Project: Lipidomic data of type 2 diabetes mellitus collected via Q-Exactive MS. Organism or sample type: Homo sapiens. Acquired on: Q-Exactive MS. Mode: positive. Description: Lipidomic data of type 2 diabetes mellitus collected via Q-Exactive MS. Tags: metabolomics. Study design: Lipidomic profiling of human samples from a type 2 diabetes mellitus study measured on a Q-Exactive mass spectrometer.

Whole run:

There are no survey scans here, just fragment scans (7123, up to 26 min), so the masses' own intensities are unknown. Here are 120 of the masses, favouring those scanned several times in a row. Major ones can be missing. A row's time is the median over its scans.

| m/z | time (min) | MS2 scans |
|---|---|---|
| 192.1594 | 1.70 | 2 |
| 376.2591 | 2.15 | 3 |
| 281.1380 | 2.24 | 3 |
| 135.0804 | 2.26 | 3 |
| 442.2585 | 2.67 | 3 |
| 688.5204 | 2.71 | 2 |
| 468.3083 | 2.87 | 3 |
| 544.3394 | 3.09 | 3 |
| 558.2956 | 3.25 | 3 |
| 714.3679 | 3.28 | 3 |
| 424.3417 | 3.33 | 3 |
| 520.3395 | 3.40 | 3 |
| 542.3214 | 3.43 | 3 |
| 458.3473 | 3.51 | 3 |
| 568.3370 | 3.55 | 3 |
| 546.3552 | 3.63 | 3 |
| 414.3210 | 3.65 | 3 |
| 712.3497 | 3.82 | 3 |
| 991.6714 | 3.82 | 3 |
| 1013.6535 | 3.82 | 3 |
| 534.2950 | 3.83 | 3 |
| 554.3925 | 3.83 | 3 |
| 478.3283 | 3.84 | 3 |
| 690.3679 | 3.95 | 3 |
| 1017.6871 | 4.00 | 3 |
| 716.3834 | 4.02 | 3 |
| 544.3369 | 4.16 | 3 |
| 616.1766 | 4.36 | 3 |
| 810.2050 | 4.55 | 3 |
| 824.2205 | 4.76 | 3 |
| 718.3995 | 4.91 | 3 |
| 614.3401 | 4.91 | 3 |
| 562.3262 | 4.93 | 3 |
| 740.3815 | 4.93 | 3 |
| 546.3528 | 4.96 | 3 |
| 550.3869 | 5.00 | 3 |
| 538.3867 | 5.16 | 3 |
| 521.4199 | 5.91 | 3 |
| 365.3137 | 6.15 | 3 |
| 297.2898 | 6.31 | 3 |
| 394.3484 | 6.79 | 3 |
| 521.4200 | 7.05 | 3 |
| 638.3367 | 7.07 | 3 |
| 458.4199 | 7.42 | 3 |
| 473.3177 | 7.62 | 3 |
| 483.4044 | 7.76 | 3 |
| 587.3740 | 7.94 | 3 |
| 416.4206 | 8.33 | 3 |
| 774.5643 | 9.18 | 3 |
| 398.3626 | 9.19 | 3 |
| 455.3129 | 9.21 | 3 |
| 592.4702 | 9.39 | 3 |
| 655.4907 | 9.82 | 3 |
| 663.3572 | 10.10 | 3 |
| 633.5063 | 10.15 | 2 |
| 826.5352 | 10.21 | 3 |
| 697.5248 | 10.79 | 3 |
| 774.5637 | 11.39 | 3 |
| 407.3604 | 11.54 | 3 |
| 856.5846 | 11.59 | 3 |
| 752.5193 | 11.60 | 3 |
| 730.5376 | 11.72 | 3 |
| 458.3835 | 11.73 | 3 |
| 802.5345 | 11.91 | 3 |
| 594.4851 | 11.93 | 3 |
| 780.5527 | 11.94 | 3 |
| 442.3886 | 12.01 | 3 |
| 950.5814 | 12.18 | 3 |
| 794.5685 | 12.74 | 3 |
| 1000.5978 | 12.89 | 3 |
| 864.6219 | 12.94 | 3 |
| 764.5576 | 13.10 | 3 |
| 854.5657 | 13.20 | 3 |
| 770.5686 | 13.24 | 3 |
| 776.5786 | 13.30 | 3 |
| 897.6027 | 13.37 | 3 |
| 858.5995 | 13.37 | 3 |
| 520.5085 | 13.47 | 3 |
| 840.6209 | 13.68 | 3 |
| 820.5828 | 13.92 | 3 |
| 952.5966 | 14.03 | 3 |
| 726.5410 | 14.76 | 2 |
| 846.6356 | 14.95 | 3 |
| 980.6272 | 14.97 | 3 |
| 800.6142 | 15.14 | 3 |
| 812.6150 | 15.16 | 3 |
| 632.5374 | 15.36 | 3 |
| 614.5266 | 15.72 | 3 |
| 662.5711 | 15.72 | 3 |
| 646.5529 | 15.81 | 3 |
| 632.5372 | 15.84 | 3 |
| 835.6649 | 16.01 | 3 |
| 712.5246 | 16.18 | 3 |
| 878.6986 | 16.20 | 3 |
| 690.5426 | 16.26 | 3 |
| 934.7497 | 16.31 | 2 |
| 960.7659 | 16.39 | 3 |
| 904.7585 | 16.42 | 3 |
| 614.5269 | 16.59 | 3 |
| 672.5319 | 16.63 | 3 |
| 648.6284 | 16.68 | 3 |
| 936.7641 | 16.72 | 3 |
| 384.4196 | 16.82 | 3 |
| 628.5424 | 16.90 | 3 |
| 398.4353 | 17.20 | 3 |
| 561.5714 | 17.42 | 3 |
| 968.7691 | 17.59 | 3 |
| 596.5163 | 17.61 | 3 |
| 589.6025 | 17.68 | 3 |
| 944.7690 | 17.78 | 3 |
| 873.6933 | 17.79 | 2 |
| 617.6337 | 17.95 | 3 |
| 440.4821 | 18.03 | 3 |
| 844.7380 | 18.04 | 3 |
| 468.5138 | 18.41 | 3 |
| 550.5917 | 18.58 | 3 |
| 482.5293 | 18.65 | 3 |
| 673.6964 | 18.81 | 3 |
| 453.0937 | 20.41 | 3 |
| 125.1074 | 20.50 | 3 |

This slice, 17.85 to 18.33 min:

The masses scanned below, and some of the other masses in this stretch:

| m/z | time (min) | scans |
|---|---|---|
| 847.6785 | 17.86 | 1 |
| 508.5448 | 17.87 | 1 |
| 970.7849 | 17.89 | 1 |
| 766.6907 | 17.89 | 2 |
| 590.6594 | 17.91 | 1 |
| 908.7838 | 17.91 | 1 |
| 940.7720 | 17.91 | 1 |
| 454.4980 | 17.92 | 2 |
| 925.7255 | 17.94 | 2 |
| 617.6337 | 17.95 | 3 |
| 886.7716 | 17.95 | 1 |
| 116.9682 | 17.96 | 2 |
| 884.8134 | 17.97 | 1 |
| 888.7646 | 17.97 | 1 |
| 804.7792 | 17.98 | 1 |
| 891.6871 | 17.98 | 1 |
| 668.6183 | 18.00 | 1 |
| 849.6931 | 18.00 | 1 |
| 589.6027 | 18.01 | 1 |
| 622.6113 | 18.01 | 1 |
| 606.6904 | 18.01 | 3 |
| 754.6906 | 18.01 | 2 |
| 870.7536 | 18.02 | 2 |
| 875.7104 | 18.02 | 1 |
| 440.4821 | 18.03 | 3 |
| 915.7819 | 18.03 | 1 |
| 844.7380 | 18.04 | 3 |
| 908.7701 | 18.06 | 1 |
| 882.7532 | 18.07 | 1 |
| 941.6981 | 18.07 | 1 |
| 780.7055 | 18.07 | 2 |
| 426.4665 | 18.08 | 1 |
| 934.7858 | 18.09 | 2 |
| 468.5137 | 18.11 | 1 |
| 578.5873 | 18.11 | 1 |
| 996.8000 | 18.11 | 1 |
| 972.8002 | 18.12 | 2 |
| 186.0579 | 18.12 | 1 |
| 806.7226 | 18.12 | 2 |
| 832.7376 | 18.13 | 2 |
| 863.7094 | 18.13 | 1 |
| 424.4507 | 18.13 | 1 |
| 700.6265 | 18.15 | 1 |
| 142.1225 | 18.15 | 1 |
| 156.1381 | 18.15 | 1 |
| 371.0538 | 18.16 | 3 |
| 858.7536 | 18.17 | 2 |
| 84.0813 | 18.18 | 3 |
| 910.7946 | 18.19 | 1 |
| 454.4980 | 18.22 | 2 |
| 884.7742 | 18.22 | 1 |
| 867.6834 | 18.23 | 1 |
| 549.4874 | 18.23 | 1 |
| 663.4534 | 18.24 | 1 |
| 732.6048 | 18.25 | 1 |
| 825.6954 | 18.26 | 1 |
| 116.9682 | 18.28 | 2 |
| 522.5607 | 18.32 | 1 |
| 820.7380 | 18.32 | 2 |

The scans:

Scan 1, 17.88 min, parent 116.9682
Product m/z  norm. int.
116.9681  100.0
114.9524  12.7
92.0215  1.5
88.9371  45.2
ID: Reads as inorganic or metal-containing ion.

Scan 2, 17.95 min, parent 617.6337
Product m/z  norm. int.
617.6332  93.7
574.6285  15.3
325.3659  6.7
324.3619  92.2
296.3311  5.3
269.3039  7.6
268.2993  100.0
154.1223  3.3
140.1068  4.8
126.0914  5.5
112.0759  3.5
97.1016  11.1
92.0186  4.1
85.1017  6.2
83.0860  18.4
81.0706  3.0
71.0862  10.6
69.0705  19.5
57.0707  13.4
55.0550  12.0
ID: Ion formula probably C41H81N2O+.

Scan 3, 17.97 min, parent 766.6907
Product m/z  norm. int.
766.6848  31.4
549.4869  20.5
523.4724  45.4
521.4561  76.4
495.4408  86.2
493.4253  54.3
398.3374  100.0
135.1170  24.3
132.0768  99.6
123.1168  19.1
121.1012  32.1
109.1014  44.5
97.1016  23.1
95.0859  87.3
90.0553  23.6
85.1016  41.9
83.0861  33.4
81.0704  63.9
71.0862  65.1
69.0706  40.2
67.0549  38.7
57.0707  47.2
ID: Ion formula probably C47H92NO6+. Likely class: Glycerolipids.
Assigned peaks: 57.0707 C4H9+; 67.0549 C5H7+; 69.0706 C5H9+; 71.0862 C5H11+; 81.0704 C6H9+; 83.0861 C6H11+; 85.1016 C6H13+; 95.0859 C7H11+; 97.1016 C7H13+; 109.1014 C8H13+; 121.1012 C9H13+; 123.1168 C9H15+; 135.1170 C10H15+; 493.4253 C31H57O4+; 495.4408 C31H59O4+; 521.4561 C33H61O4+; 523.4724 C33H63O4+; 766.6848 C47H92NO6+ precursor

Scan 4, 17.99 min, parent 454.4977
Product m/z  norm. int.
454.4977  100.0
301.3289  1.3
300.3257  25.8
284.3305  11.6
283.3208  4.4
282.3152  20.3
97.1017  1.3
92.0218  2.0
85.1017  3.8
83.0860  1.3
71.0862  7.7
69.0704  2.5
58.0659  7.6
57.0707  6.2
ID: Ion formula C30H64NO+; adduct and structure open.

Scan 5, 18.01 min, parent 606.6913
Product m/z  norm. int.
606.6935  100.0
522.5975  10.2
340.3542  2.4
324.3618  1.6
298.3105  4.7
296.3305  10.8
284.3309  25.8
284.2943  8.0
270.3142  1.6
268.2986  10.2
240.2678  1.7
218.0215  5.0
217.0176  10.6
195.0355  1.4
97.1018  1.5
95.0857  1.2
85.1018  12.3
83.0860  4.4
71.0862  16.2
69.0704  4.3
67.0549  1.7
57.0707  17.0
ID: [M]+ of C42H88N; a weak lead is tridodecyl(hexyl)azanium, CCCCCCCCCCCC[N+](CCCCCC)(CCCCCCCCCCCC)CCCCCCCCCCCC or something close to it. Likely class: Organonitrogen compounds.
Assigned peaks: 57.0707 C4H9+; 69.0704 C5H9+; 71.0862 C5H11+; 83.0860 C6H11+; 85.1018 C6H13+; 97.1018 C7H13+; 284.3309 C19H42N+; 522.5975 C36H76N+; 606.6935 C42H88N+ precursor

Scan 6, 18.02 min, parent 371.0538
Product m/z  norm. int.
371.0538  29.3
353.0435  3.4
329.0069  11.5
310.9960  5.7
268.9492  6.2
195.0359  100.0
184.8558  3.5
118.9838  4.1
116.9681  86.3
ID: Reads as metal adduct ion.

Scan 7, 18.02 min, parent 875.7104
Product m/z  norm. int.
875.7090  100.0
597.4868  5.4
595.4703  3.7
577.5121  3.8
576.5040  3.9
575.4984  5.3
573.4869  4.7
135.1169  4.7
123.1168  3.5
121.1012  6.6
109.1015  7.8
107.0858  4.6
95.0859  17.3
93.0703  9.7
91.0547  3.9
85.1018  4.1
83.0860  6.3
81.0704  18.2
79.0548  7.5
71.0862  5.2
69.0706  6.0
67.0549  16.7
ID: Ion formula probably C55H96NaO6+.
Assigned peaks: 67.0549 C5H7+; 69.0706 C5H9+; 71.0862 C5H11+; 79.0548 C6H7+; 81.0704 C6H9+; 83.0860 C6H11+; 85.1018 C6H13+; 91.0547 C7H7+; 93.0703 C7H9+; 95.0859 C7H11+; 107.0858 C8H11+; 109.1015 C8H13+; 121.1012 C9H13+; 123.1168 C9H15+; 135.1169 C10H15+; 573.4869 C35H66NaO4+; 595.4703 C37H64NaO4+; 597.4868 C37H66NaO4+; 875.7090 C55H96NaO6+ precursor

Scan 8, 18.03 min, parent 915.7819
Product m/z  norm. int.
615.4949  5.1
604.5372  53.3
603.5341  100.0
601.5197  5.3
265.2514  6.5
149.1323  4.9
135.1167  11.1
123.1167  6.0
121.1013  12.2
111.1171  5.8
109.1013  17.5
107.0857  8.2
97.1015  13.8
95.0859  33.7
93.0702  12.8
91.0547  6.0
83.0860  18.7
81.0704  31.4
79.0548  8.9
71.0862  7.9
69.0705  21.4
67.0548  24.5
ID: Ion formula probably C57H104NO7+. What was isolated is the M+1 isotope of that ion.

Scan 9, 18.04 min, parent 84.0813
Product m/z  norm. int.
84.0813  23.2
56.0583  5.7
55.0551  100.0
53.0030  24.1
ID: Ion formula probably C5H10N+.
Assigned peaks: 55.0551 C4H7+; 84.0813 C5H10N+ precursor

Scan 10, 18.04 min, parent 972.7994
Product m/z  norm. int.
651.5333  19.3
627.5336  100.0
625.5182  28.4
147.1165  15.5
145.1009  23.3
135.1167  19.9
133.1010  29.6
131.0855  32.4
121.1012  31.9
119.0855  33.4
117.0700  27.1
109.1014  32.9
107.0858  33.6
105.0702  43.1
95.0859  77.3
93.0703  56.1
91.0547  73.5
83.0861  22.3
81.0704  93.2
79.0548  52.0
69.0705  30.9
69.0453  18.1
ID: Ion formula C63H106NO6+; adduct and structure open. Likely class: Glycerolipids.
Assigned peaks: 69.0705 C5H9+; 79.0548 C6H7+; 81.0704 C6H9+; 83.0861 C6H11+; 91.0547 C7H7+; 93.0703 C7H9+; 95.0859 C7H11+; 105.0702 C8H9+; 107.0858 C8H11+; 109.1014 C8H13+; 117.0700 C9H9+; 119.0855 C9H11+; 121.1012 C9H13+; 131.0855 C10H11+; 133.1010 C10H13+; 135.1167 C10H15+; 145.1009 C11H13+; 147.1165 C11H15+

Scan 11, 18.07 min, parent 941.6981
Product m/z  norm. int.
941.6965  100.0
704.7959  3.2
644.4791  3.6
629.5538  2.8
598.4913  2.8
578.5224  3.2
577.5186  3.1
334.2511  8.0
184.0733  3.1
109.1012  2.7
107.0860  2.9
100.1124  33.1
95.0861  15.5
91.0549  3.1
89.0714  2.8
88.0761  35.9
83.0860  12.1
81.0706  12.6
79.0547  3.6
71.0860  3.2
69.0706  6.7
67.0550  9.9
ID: Ion formula C59H98KO6+; adduct and structure open. Another ion of the same compound would help confirm this.
Assigned peaks: 67.0550 C5H7+; 69.0706 C5H9+; 71.0860 C5H11+; 79.0547 C6H7+; 81.0706 C6H9+; 83.0860 C6H11+; 91.0549 C7H7+; 95.0861 C7H11+; 107.0860 C8H11+; 109.1012 C8H13+; 334.2511 C21H34O3+•; 577.5186 C37H69O4+; 629.5538 C41H73O4+; 644.4791 C38H69KO5+•; 941.6965 C59H98KO6+ precursor

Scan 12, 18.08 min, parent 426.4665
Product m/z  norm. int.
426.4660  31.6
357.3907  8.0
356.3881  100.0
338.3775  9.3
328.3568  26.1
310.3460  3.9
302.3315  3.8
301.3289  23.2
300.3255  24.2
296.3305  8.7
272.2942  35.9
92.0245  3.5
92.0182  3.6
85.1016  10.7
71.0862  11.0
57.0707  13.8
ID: Ion formula C28H60NO+; adduct and structure open.

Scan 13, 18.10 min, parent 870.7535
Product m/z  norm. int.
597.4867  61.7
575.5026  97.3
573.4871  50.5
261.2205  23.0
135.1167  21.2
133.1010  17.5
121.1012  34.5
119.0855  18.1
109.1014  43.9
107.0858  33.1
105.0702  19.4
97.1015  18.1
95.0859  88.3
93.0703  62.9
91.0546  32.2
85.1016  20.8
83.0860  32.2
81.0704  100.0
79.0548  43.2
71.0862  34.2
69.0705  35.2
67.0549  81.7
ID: triacylglycerol; TG 52:5; C55H96O6; [M+NH4]+. Sum composition; the individual chains are not resolved.
Assigned peaks: 67.0549 C5H7+; 69.0705 C5H9+; 71.0862 C5H11+; 79.0548 C6H7+; 81.0704 C6H9+; 83.0860 C6H11+; 85.1016 C6H13+; 91.0546 C7H7+; 93.0703 C7H9+; 95.0859 C7H11+; 97.1015 C7H13+; 105.0702 C8H9+; 107.0858 C8H11+; 109.1014 C8H13+; 119.0855 C9H11+; 121.1012 C9H13+; 133.1010 C10H13+; 135.1167 C10H15+

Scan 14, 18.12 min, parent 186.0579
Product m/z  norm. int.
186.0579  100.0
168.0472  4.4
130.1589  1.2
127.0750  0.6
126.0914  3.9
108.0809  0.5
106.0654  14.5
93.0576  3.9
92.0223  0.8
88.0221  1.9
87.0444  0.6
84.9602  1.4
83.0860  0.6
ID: Ion formula probably C8H12NO2S+. The call may need more than this one scan.
Assigned peaks: 83.0860 C6H11+; 88.0221 C3H6NS+; 93.0576 C6H7N+•; 106.0654 C7H8N+; 126.0914 C7H12NO+; 127.0750 C7H11O2+; 168.0472 C8H10NOS+; 186.0579 C8H12NO2S+ precursor

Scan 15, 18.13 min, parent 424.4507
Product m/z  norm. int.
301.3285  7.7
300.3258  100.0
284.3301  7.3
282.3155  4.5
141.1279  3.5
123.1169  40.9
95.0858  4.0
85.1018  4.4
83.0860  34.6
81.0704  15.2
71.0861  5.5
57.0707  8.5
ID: Ion formula C28H58NO+; adduct and structure open.

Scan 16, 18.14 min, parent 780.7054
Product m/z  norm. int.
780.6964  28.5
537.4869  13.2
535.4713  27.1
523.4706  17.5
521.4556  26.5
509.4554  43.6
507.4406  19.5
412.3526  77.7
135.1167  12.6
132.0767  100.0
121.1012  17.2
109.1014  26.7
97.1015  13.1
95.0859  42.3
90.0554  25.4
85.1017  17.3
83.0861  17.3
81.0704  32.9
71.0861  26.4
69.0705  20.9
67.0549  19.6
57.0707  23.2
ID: Ion formula probably C48H94NO6+.
Assigned peaks: 57.0707 C4H9+; 67.0549 C5H7+; 69.0705 C5H9+; 71.0861 C5H11+; 81.0704 C6H9+; 83.0861 C6H11+; 85.1017 C6H13+; 95.0859 C7H11+; 97.1015 C7H13+; 109.1014 C8H13+; 121.1012 C9H13+; 135.1167 C10H15+; 507.4406 C32H59O4+

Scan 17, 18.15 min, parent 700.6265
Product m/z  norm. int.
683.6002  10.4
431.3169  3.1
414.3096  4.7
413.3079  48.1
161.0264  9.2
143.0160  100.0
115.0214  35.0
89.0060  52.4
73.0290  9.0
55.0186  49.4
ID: Ion formula probably C42H86NO4S+.
Assigned peaks: 55.0186 C3H3O+; 73.0290 C3H5O2+; 89.0060 C3H5OS+; 115.0214 C5H7OS+; 143.0160 C6H7O2S+; 683.6002 C42H83O4S+
Candidates for C42H82O4S [M+NH4]+, with the chance of each: CC(C)CCCCCCCCCCCCCCCOC(=O)CCSCCC(=O)OCCCCCCCCCCCCCCCC(C)C, p=20%; octadecyl 3-(3-octadecoxy-3-oxopropyl)sulfanylpropanoate, CCCCCCCCCCCCCCCCCCOC(=O)CCSCCC(=O)OCCCCCCCCCCCCCCCCCC, p=11%; CCCCCCCCC(CCCCCCCC)COC(=O)CCSCCC(=O)OCC(CCCCCCCC)CCCCCCCC, p=7%; something else, p=62%

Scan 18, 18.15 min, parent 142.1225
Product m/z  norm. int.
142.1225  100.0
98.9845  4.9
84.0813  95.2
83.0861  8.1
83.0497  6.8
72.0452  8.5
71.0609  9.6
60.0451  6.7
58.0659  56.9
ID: Likely formula C8H15NO ([M+H]+, ion C8H16NO+).
Assigned peaks: 58.0659 C3H8N+; 60.0451 C2H6NO+; 72.0452 C3H6NO+; 83.0497 C5H7O+; 83.0861 C6H11+; 84.0813 C5H10N+; 142.1225 C8H16NO+ precursor

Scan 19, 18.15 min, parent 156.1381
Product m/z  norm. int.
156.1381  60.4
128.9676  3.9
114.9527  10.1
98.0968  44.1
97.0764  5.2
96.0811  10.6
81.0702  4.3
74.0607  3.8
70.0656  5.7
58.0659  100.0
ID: [M+H]+ of C9H17NO; best candidate, uncertain: Triacetonamine, CC1(C)CC(=O)CC(C)(C)N1.
Assigned peaks: 58.0659 C3H8N+; 70.0656 C4H8N+; 81.0702 C6H9+; 96.0811 C6H10N+; 98.0968 C6H12N+; 156.1381 C9H18NO+ precursor
Candidates for C9H17NO [M+H]+, with the chance of each: Triacetonamine, CC1(C)CC(=O)CC(C)(C)N1, p=66%; something else, p=34%

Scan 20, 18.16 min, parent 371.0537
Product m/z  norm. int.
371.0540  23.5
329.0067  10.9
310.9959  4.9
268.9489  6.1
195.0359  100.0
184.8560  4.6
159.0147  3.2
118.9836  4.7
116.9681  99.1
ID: Reads as metal adduct ion.

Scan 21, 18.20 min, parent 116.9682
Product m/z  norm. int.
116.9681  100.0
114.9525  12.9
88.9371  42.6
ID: Reads as inorganic or metal-containing ion.

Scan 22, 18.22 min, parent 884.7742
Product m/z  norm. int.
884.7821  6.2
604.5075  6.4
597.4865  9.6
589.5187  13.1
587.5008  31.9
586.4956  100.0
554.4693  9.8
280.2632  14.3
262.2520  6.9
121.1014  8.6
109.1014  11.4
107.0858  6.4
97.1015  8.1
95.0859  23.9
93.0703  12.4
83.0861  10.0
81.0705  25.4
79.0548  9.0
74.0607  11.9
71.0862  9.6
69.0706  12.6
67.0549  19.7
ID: Low-mass fragments fit 121.1014 C9H13+, 109.1014 C8H13+, 107.0858 C8H11+, 97.1015 C7H13+, 95.0859 C7H11+, 93.0703 C7H9+, 83.0861 C6H11+, 81.0705 C6H9+, 79.0548 C6H7+, 74.0607 C3H8NO+, 71.0862 C5H11+, 69.0706 C5H9+, 67.0549 C5H7+.

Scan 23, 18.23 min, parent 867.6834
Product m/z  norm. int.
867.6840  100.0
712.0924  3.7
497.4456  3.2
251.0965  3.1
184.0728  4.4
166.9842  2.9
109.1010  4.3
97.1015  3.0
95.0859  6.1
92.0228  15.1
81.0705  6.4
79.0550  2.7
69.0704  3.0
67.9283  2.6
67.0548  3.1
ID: Likely formula C51H95O8P ([M+H]+, ion C51H96O8P+).
Assigned peaks: 67.0548 C5H7+; 69.0704 C5H9+; 79.0550 C6H7+; 81.0705 C6H9+; 95.0859 C7H11+; 97.1015 C7H13+; 109.1010 C8H13+; 867.6840 C51H96O8P+ precursor
Candidates for C51H95O8P [M+H]+, with the chance of each: CCCCCC=CCC=CCC=CCCCCCCCCC(=O)OC(COC(=O)CCCCCCCCCCCCCCCCCCCCCCC)COP(=O)(O)OCC, p=10%; CCCCCC=CCC=CCC=CCCCCCCCCC(=O)OC(COC(=O)CCCCCCCCCCCCCCCCCCCCCCCC)COP(=O)(O)OC, p=10%; CCCCCCCC=CCC=CCCCCCCCCCCCCCC(=O)OC(COC(=O)CCCCCCCCCC=CCCCCCCCCC)COP(=O)(O)OC, p=7%; CCCCCCC=CCC=CCCCCCCCCCC(=O)OC(COC(=O)CCCCCCCCCCCCCC=CCCCCCCCCCC)COP(=O)(O)OC, p=7%; CCC=CCC=CCC=CCCCCCCCCCC(=O)OC(COC(=O)CCCCCCCCCCCCCCCCCCCCCCCCC)COP(=O)(O)OCC, p=6%; something else, p=60%

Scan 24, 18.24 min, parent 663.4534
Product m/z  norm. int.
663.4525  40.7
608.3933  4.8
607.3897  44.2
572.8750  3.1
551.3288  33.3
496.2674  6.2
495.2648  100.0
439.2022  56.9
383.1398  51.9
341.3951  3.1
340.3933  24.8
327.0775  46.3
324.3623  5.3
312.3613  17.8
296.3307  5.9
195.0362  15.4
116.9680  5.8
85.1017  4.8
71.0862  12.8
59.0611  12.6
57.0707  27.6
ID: Ion formula C42H64O4P+; adduct and structure open.

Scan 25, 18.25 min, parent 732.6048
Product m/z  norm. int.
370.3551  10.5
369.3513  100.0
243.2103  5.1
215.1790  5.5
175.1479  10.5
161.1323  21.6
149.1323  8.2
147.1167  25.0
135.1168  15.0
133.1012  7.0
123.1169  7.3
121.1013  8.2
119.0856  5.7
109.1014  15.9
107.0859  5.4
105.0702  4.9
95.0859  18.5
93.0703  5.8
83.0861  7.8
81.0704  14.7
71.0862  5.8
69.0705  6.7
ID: Low-mass fragments fit 149.1323 C11H17+, 147.1167 C11H15+, 135.1168 C10H15+, 133.1012 C10H13+, 123.1169 C9H15+, 121.1013 C9H13+, 119.0856 C9H11+, 109.1014 C8H13+, 107.0859 C8H11+, 95.0859 C7H11+, 93.0703 C7H9+, 83.0861 C6H11+, 81.0704 C6H9+, 71.0862 C5H11+, 69.0705 C5H9+.

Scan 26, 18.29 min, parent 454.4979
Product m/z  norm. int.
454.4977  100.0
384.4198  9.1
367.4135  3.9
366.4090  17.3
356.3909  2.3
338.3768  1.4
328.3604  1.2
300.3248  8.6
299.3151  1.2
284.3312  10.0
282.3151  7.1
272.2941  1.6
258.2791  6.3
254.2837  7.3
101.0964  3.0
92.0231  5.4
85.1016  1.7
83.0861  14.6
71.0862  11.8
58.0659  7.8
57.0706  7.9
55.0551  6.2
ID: Ion formula C30H64NO+; adduct and structure open.
Assigned peaks: 55.0551 C4H7+; 57.0706 C4H9+; 58.0659 C3H8N+; 71.0862 C5H11+; 83.0861 C6H11+; 85.1016 C6H13+; 101.0964 C6H13O+; 258.2791 C16H36NO+; 284.3312 C19H42N+; 384.4198 C25H54NO+; 454.4977 C30H64NO+ precursor

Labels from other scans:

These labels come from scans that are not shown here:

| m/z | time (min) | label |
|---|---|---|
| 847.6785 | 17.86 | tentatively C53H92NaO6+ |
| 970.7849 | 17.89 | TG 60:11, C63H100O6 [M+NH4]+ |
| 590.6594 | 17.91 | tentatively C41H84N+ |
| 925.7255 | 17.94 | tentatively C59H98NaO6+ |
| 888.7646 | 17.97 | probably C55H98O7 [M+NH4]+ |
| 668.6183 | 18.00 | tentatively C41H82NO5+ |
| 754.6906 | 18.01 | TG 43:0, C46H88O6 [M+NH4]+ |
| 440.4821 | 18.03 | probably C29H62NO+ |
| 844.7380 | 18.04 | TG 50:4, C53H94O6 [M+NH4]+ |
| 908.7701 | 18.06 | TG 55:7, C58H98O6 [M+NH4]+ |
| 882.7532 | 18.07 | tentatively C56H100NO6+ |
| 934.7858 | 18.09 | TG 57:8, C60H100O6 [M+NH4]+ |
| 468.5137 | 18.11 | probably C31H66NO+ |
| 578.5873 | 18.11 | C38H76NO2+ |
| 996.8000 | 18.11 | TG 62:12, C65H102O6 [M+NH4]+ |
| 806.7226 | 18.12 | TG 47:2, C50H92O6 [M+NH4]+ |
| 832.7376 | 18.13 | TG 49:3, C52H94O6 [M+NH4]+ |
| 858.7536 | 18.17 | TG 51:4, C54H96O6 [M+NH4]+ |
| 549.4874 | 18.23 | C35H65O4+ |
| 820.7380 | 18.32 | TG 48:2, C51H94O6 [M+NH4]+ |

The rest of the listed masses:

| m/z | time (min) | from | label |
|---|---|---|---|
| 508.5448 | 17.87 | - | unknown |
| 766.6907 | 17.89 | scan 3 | tentatively C47H92NO6+ |
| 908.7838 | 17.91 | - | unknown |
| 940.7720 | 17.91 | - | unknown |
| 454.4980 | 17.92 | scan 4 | probably C30H64NO+ |
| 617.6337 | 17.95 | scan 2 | tentatively C41H81N2O+ |
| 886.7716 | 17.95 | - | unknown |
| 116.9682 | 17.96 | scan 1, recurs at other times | probably an inorganic or metal-containing ion (perhaps background, or a peak's tail) |
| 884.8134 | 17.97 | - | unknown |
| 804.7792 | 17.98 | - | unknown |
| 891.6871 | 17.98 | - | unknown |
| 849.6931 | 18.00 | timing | probably [M+Na]+ of the molecule that gives 844.7380 (TG 50:4) |
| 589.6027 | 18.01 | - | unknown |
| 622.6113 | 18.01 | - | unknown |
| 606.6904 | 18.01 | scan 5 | tentatively tridodecyl(hexyl)azanium or an isomer, C42H88N [M]+ |
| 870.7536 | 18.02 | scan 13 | TG 52:5, C55H96O6 [M+NH4]+ |
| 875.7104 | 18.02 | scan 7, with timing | probably [M+Na]+ of the molecule that gives 870.7536 (TG 52:5) |
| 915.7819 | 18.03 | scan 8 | perhaps an isotope peak of C57H104NO7+ |
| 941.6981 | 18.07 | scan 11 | probably C59H98KO6+ |
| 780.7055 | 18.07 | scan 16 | tentatively C48H94NO6+ |
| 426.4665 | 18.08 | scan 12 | probably C28H60NO+ |
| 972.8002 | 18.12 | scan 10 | C63H106NO6+ |
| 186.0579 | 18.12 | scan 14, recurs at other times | tentatively C8H12NO2S+ (perhaps background, or a peak's tail) |
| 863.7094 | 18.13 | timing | probably [M+Na]+ of the molecule that gives 858.7536 (TG 51:4) |
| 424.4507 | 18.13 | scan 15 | probably C28H58NO+ |
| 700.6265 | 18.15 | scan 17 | tentatively C42H86NO4S+ |
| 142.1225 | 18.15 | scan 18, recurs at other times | probably C8H15NO [M+H]+ (perhaps background, or a peak's tail) |
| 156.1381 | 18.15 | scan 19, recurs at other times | tentatively Triacetonamine, C9H17NO [M+H]+, usually a lab contaminant (perhaps background, or a peak's tail) |
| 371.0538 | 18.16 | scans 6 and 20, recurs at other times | probably a metal adduct ion (perhaps background, or a peak's tail) |
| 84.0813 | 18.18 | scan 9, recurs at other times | tentatively C5H10N+ (perhaps background, or a peak's tail) |
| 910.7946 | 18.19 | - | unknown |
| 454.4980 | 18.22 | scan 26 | C30H64NO+ |
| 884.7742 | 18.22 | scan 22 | unknown |
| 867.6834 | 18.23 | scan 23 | probably C51H95O8P [M+H]+ |
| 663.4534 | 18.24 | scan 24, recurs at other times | probably C42H64O4P+ (perhaps background, or a peak's tail) |
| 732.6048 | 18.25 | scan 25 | unknown |
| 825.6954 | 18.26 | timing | probably [M+Na]+ of the molecule that gives 820.7380 (TG 48:2) |
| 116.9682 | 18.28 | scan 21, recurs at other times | probably an inorganic or metal-containing ion (perhaps background, or a peak's tail) |
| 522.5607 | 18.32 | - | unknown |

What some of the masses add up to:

- At 18.02 min, 2 masses probably come from one molecule, TG 52:5 (C55H96O6): 870.7536 [M+NH4]+ and 875.7104 [M+Na]+.
- At 18.04 min, 2 masses probably come from one molecule, TG 50:4 (C53H94O6): 844.7380 [M+NH4]+ and 849.6931 [M+Na]+.
- At 18.17 min, 2 masses probably come from one molecule, TG 51:4 (C54H96O6): 858.7536 [M+NH4]+ and 863.7094 [M+Na]+.
- At 18.32 min, 2 masses probably come from one molecule, TG 48:2 (C51H94O6): 820.7380 [M+NH4]+ and 825.6954 [M+Na]+.